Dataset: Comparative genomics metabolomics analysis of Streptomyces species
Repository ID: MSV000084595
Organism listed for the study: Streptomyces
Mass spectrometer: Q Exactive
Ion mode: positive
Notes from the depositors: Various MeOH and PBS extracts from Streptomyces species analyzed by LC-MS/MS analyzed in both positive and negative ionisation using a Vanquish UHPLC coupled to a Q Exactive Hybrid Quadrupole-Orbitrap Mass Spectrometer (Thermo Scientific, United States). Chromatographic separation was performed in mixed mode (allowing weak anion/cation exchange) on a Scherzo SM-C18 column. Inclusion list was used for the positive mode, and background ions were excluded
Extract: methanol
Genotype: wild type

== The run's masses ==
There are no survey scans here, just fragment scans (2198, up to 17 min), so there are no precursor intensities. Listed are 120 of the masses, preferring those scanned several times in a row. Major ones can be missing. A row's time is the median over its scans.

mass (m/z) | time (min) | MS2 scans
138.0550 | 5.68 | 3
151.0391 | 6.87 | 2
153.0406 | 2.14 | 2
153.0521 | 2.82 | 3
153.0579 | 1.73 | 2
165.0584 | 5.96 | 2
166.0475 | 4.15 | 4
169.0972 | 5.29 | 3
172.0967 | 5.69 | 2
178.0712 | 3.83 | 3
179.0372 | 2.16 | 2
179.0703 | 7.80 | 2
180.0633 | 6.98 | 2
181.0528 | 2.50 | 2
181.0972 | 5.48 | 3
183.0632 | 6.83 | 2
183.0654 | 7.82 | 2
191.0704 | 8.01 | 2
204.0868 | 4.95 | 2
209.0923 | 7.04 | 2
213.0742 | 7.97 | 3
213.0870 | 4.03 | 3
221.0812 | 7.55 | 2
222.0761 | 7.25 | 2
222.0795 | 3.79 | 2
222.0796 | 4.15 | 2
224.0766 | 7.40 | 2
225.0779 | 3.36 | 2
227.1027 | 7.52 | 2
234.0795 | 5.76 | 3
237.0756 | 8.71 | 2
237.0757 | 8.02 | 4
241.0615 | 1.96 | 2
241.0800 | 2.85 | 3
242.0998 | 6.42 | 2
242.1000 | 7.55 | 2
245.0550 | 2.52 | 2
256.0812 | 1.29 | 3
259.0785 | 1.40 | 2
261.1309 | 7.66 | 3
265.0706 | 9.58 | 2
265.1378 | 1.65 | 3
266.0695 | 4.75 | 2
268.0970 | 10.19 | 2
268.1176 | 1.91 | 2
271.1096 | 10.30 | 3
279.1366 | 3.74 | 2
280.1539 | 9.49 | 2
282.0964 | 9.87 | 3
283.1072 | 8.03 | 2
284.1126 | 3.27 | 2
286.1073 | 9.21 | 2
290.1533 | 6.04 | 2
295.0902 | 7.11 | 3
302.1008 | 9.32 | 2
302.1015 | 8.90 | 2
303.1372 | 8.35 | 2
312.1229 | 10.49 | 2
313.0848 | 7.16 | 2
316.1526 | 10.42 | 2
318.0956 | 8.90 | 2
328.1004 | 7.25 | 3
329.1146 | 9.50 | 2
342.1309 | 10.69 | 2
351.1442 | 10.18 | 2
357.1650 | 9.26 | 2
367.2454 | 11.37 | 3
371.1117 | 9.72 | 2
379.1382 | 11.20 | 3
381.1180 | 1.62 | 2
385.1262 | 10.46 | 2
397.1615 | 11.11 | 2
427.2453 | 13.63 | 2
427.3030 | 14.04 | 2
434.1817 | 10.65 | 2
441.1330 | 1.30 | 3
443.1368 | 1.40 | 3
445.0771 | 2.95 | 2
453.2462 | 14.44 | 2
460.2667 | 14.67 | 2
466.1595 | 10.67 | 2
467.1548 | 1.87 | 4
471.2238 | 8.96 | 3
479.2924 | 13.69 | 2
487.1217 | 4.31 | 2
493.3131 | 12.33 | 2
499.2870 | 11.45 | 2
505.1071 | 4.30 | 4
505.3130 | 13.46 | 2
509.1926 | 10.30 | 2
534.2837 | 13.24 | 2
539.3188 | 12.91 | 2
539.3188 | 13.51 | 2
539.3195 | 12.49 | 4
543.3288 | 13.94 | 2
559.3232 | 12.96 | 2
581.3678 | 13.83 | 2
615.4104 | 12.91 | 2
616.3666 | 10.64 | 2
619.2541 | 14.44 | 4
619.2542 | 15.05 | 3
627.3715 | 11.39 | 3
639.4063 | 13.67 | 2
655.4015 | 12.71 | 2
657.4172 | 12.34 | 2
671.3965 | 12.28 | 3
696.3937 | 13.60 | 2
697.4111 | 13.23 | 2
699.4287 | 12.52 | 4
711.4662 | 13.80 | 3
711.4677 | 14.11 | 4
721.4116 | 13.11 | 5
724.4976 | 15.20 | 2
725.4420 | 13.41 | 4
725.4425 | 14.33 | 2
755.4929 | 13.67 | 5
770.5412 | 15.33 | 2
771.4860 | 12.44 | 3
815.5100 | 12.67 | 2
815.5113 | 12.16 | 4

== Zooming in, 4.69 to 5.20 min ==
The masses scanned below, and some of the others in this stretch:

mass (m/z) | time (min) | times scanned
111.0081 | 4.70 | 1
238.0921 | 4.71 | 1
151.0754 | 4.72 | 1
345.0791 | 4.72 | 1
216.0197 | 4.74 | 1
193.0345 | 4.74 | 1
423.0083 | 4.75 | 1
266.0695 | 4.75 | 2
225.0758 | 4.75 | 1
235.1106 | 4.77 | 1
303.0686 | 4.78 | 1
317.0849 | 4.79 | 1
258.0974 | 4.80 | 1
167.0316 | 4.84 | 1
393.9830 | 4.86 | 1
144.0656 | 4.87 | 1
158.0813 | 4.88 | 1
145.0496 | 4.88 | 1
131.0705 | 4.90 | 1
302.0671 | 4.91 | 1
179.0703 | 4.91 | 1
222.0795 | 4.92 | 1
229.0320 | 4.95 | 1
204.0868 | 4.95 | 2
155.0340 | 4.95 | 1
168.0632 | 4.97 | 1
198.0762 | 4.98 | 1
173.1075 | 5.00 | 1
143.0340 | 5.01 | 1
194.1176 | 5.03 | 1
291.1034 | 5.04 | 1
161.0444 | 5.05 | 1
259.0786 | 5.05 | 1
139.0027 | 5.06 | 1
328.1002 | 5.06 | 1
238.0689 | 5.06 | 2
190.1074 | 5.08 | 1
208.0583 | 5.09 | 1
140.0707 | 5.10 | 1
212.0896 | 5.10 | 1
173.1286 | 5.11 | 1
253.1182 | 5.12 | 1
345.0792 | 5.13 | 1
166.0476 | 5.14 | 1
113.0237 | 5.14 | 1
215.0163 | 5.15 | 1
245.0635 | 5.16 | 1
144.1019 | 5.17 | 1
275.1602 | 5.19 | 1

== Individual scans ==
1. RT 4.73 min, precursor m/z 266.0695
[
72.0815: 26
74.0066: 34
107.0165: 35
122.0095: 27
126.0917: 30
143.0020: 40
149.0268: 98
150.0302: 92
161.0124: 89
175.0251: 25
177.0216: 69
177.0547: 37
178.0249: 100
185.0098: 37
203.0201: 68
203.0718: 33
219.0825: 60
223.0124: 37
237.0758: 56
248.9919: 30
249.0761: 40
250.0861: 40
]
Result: The ion is C9H16NO6S+. A better scan would help confirm this.

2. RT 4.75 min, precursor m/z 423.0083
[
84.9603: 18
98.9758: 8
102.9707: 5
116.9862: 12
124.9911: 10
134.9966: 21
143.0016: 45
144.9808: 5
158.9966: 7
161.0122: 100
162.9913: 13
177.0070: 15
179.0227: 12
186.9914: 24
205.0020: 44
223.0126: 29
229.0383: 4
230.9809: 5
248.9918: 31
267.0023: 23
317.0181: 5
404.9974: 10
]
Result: Reads as metal adduct ion. Estimated probability 0.62.

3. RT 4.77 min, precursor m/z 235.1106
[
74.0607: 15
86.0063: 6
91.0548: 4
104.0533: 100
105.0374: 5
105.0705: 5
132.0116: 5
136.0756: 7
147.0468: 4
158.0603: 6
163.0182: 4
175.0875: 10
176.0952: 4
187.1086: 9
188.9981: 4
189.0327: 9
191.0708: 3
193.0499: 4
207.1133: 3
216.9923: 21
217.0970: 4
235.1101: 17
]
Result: Ion formula probably C9H19N2O3S+. Estimated probability 0.60. Class: Carboxylic acids and derivatives.
Peak assignments:
  74.0607 C3H8NO+
  86.0063 C3H4NS+
  91.0548 C7H7+
  104.0533 C4H10NS+
  105.0374 C4H9OS+
  105.0705 C8H9+
  132.0116 C4H6NO2S+
  136.0756 C8H10NO+
  187.1086 C8H15N2O3+
  235.1101 precursor

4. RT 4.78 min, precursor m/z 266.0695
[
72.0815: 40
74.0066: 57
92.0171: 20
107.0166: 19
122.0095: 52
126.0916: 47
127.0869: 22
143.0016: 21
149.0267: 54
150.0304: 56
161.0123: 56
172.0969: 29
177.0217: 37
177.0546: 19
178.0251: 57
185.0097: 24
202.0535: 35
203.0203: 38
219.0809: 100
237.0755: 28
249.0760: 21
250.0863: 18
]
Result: The ion is C9H16NO6S+. A better scan would help confirm this.

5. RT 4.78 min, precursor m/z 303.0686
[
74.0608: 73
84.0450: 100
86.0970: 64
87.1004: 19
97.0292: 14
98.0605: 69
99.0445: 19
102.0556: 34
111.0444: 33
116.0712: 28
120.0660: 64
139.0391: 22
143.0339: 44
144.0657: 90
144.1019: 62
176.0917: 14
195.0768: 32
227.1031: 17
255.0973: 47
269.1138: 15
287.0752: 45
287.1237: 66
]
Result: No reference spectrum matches. No formula scored well. By mass alone: 144.0657 C6H10NO3+, 139.0391 C7H7O3+, 120.0660 C4H10NO3+, 116.0712 C5H10NO2+, 111.0444 C6H7O2+, 102.0556 C4H8NO2+, 99.0445 C5H7O2+, 98.0605 C5H8NO+, 97.0292 C5H5O2+, 86.0970 C5H12N+, 84.0450 C4H6NO+, 74.0608 C3H8NO+.

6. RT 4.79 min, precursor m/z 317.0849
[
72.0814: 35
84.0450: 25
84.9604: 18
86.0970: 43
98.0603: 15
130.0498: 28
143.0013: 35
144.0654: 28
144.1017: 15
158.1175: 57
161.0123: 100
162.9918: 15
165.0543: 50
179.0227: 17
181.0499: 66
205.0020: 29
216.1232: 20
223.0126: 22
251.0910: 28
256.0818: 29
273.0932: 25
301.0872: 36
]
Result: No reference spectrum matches. No formula scored well. By mass alone: 144.0654 C6H10NO3+, 130.0498 C5H8NO3+, 98.0603 C5H8NO+, 86.0970 C5H12N+, 84.0450 C4H6NO+, 72.0814 C4H10N+.

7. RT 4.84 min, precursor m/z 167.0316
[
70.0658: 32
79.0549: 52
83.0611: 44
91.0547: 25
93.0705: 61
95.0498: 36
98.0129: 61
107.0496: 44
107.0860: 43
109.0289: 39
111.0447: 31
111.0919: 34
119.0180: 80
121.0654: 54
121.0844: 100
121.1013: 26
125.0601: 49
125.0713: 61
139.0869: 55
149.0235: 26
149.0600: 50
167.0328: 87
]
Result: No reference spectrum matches. No formula scored well. By mass alone: 111.0447 C6H7O2+, 95.0498 C6H7O+.

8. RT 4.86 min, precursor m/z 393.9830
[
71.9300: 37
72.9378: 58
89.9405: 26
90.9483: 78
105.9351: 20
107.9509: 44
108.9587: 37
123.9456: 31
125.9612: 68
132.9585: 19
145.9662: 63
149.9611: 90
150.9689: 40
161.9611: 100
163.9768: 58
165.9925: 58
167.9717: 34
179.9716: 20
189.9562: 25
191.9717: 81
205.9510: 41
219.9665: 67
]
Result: Reads as inorganic or metal-containing ion. Estimated probability 0.80.

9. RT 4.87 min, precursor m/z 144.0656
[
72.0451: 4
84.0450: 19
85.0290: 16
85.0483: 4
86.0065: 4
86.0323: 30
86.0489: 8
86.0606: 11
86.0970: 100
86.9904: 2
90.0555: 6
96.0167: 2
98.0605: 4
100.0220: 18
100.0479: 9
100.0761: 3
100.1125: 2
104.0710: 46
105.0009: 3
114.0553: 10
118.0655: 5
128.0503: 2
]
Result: The ion is C6H10NO3+. A better scan would help confirm this. Some main peaks are unassigned, so the spectrum may be mixed.

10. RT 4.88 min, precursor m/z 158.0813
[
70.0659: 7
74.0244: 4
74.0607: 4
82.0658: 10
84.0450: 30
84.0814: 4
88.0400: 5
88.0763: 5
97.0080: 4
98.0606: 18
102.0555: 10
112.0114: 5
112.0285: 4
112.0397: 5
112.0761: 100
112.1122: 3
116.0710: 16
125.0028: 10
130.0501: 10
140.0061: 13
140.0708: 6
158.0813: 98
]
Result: The ion is C7H12NO3+. Estimated probability 1.00.
Peak assignments:
  70.0659 C4H8N+
  74.0244 C2H4NO2+
  74.0607 C3H8NO+
  82.0658 C5H8N+
  84.0450 C4H6NO+
  84.0814 C5H10N+
  88.0400 C3H6NO2+
  88.0763 C4H10NO+
  98.0606 C5H8NO+
  102.0555 C4H8NO2+
  112.0397 C5H6NO2+
  112.0761 C6H10NO+
  116.0710 C5H10NO2+
  130.0501 C5H8NO3+
  140.0708 C7H10NO2+
  158.0813 precursor

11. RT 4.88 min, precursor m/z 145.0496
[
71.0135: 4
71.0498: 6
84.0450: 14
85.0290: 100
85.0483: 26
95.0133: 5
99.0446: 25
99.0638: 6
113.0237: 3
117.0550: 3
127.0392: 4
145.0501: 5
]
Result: The ion is C6H9O4+. Estimated probability 1.00.
Peak assignments:
  71.0498 C4H7O+
  85.0290 C4H5O2+
  95.0133 C5H3O2+
  99.0446 C5H7O2+
  145.0501 precursor

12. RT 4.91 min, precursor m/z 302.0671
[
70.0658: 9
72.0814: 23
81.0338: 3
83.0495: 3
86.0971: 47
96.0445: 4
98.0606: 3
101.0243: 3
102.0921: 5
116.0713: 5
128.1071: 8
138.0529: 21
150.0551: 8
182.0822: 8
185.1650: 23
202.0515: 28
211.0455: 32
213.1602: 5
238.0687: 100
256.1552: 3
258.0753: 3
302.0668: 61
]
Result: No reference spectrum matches. Ranked ion formulas (unconfirmed): C10H17NNaO6S+, score 0.16. By mass alone: 116.0713 C5H10NO2+, 86.0971 C5H12N+, 72.0814 C4H10N+, 70.0658 C4H8N+.

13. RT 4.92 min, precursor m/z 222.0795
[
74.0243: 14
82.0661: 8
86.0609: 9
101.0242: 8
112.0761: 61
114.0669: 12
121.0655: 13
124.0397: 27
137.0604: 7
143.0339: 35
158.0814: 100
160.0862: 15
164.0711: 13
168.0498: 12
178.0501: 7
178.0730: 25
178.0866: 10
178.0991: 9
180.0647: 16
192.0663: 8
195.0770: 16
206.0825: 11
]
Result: Ion formula probably C8H16NO4S+. Estimated probability 0.65.
Peak assignments:
  74.0243 C2H4NO2+
  82.0661 C5H8N+
  86.0609 C4H8NO+
  101.0242 C4H5O3+
  112.0761 C6H10NO+
  121.0655 C8H9O+
  124.0397 C6H6NO2+
  137.0604 C8H9O2+
  143.0339 C6H7O4+
  158.0814 C7H12NO3+

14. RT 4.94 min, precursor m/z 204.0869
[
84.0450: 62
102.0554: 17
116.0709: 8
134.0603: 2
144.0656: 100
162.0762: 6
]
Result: The ion is C8H14NO5+. Estimated probability 1.00.
Peak assignments:
  84.0450 C4H6NO+
  102.0554 C4H8NO2+
  116.0709 C5H10NO2+
  144.0656 C6H10NO3+
  162.0762 C6H12NO4+

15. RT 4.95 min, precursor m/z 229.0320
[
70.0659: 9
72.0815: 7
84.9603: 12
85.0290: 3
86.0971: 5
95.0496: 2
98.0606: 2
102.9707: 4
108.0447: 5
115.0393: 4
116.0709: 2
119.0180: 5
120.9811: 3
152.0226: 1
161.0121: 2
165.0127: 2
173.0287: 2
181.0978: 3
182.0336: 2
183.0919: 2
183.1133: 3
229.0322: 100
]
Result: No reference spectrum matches. No formula scored well. By mass alone: 115.0393 C5H7O3+, 108.0447 C6H6NO+, 85.0290 C4H5O2+.

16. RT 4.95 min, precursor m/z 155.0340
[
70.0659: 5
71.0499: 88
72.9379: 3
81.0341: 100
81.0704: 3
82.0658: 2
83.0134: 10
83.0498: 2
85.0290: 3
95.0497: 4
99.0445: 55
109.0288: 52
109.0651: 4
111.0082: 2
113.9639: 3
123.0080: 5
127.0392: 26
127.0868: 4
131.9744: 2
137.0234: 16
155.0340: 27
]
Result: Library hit: patulin; C7H6O4; [M+H]+; O=C1C=C2C(=CCOC2O)O1. Class: Organoheterocyclic compounds > Pyrans.
Peak assignments:
  71.0499 C4H7O+
  81.0341 C5H5O+
  83.0134 C4H3O2+
  83.0498 C5H7O+
  85.0290 C4H5O2+
  99.0445 C5H7O2+
  109.0288 C6H5O2+
  111.0082 C5H3O3+
  127.0392 C6H7O3+
  137.0234 C7H5O3+
  155.0340 precursor

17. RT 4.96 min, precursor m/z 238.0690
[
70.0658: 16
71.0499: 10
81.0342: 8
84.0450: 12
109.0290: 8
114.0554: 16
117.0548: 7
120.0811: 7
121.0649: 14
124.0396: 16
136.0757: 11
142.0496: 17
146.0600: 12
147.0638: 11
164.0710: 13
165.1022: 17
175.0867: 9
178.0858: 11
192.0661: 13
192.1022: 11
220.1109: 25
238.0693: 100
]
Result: Ion formula probably C9H13NNaO5+. This ion alone may not settle the call. Estimated probability 0.87.
Peak assignments:
  70.0658 C4H8N+
  71.0499 C4H7O+
  81.0342 C5H5O+
  84.0450 C4H6NO+
  109.0290 C6H5O2+
  114.0554 C5H8NO2+
  117.0548 C5H9O3+
  120.0811 C8H10N+
  121.0649 C8H9O+
  124.0396 C6H6NO2+
  136.0757 C8H10NO+
  142.0496 C6H8NO3+
  146.0600 C9H8NO+
  164.0710 C9H10NO2+
  238.0693 precursor

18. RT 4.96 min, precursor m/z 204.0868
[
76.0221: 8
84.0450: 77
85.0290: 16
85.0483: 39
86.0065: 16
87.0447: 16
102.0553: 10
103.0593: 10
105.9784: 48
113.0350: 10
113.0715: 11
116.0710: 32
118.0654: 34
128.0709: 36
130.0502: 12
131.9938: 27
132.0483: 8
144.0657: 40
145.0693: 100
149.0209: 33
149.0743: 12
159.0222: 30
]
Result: The ion is C8H14NO5+. A better scan would help confirm this.

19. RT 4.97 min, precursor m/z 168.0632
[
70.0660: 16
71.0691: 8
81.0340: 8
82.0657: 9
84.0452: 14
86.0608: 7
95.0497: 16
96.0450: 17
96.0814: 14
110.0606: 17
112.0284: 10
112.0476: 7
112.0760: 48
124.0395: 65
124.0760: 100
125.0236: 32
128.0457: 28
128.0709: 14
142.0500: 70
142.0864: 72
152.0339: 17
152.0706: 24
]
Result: The ion is C6H11NNaO3+. This ion alone may not settle the call.

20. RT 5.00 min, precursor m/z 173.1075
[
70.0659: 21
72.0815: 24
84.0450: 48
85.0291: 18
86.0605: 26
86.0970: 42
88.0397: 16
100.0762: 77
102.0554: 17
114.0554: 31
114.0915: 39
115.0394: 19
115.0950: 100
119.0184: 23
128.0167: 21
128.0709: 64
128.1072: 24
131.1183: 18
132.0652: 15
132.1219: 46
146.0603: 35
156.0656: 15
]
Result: Ion formula probably C11H13N2+. Some main peaks are unassigned, so the spectrum may be mixed.

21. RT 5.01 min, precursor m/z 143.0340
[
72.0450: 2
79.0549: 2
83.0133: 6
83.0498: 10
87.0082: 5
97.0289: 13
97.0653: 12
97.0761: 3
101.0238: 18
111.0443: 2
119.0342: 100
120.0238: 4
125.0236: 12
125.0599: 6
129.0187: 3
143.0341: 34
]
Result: The ion is C6H7O4+.

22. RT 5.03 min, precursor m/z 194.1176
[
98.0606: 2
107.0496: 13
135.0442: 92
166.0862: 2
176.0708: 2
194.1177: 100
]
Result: The ion is C11H16NO2+. Estimated probability 1.00.
Peak assignments:
  107.0496 C7H7O+
  135.0442 C8H7O2+
  194.1177 precursor

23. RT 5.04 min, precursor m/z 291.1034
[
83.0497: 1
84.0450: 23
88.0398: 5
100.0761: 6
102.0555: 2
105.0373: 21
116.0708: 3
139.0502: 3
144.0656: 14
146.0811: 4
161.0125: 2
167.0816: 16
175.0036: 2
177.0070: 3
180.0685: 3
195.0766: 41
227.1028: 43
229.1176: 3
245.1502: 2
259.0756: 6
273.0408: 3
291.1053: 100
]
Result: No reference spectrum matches. No formula scored well. By mass alone: 88.0398 C3H6NO2+, 84.0450 C4H6NO+.

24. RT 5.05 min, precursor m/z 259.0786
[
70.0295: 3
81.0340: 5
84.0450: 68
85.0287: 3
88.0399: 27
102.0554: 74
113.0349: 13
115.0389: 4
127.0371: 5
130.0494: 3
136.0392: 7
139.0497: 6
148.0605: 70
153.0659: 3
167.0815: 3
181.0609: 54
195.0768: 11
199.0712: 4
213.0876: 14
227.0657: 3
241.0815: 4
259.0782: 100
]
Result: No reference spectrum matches. Ranked ion formulas (unconfirmed): C7H11N6O5+, score 0.15. By mass alone: 113.0349 C4H5N2O2+, 81.0340 C5H5O+.

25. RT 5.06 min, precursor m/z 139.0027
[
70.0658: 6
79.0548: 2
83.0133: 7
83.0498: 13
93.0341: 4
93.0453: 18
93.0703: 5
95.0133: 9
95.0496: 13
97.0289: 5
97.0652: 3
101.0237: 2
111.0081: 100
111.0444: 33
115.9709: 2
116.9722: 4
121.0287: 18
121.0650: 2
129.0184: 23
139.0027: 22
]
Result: The ion is C6H3O4+.

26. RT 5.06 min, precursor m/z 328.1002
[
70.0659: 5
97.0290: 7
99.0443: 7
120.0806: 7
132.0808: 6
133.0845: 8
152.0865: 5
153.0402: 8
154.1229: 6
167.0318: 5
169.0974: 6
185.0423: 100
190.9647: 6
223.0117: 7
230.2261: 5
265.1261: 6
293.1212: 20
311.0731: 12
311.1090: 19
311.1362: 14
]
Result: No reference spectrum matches. No formula scored well. By mass alone: 169.0974 C8H13N2O2+, 132.0808 C9H10N+, 120.0806 C8H10N+, 99.0443 C5H7O2+, 97.0290 C5H5O2+.

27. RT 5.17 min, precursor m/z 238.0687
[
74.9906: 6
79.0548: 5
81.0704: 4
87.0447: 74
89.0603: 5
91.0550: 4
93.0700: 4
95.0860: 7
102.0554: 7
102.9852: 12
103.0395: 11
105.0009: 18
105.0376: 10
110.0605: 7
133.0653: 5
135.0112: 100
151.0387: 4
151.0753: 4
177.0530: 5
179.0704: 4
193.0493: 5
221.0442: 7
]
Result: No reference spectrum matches. No formula scored well. By mass alone: 110.0605 C6H8NO+, 103.0395 C4H7O3+, 102.0554 C4H8NO2+, 89.0603 C4H9O2+, 87.0447 C4H7O2+.

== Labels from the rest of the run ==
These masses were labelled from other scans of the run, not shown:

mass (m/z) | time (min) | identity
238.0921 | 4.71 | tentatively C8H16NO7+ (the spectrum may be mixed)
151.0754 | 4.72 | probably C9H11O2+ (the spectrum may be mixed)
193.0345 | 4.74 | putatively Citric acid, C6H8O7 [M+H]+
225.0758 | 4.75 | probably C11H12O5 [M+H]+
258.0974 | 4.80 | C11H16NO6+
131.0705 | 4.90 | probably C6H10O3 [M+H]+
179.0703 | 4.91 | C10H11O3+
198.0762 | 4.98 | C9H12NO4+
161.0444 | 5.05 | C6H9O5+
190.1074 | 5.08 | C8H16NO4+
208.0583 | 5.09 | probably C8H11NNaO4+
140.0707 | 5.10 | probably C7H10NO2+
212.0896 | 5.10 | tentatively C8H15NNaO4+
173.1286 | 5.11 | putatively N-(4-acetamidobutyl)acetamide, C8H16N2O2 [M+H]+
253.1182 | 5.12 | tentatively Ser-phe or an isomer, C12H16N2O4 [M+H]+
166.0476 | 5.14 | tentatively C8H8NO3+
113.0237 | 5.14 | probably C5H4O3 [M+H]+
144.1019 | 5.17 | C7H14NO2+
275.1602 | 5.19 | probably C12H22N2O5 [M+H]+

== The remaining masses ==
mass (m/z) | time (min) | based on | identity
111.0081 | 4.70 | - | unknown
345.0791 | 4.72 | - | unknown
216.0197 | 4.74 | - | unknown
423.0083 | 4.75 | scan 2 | probably a metal adduct ion
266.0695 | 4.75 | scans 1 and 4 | probably C9H16NO6S+
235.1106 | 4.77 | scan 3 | tentatively C9H19N2O3S+
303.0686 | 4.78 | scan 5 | unknown
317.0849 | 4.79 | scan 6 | unknown
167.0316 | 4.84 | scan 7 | unknown
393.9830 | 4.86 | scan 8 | probably an inorganic or metal-containing ion
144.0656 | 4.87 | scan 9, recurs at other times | probably C6H10NO3+ (the spectrum may be mixed) (perhaps background, or a peak's tail)
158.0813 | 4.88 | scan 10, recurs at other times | C7H12NO3+ (perhaps background, or a peak's tail)
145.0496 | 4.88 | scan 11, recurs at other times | C6H9O4+ (perhaps background, or a peak's tail)
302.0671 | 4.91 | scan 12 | unknown
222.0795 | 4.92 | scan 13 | tentatively C8H16NO4S+
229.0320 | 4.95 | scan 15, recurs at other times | unknown (perhaps background, or a peak's tail)
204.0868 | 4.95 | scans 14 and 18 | C8H14NO5+
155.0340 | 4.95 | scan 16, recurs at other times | putatively patulin, C7H6O4 [M+H]+ (perhaps background, or a peak's tail)
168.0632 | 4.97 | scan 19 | probably C6H11NNaO3+
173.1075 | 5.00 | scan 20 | tentatively C11H13N2+ (the spectrum may be mixed)
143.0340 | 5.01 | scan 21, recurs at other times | probably C6H7O4+ (perhaps background, or a peak's tail)
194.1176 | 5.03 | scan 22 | C11H16NO2+
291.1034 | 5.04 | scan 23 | unknown
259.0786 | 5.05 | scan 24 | unknown
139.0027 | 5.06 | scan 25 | probably C6H3O4+
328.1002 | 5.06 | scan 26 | unknown
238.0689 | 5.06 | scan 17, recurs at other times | tentatively C9H13NNaO5+ (perhaps background, or a peak's tail)
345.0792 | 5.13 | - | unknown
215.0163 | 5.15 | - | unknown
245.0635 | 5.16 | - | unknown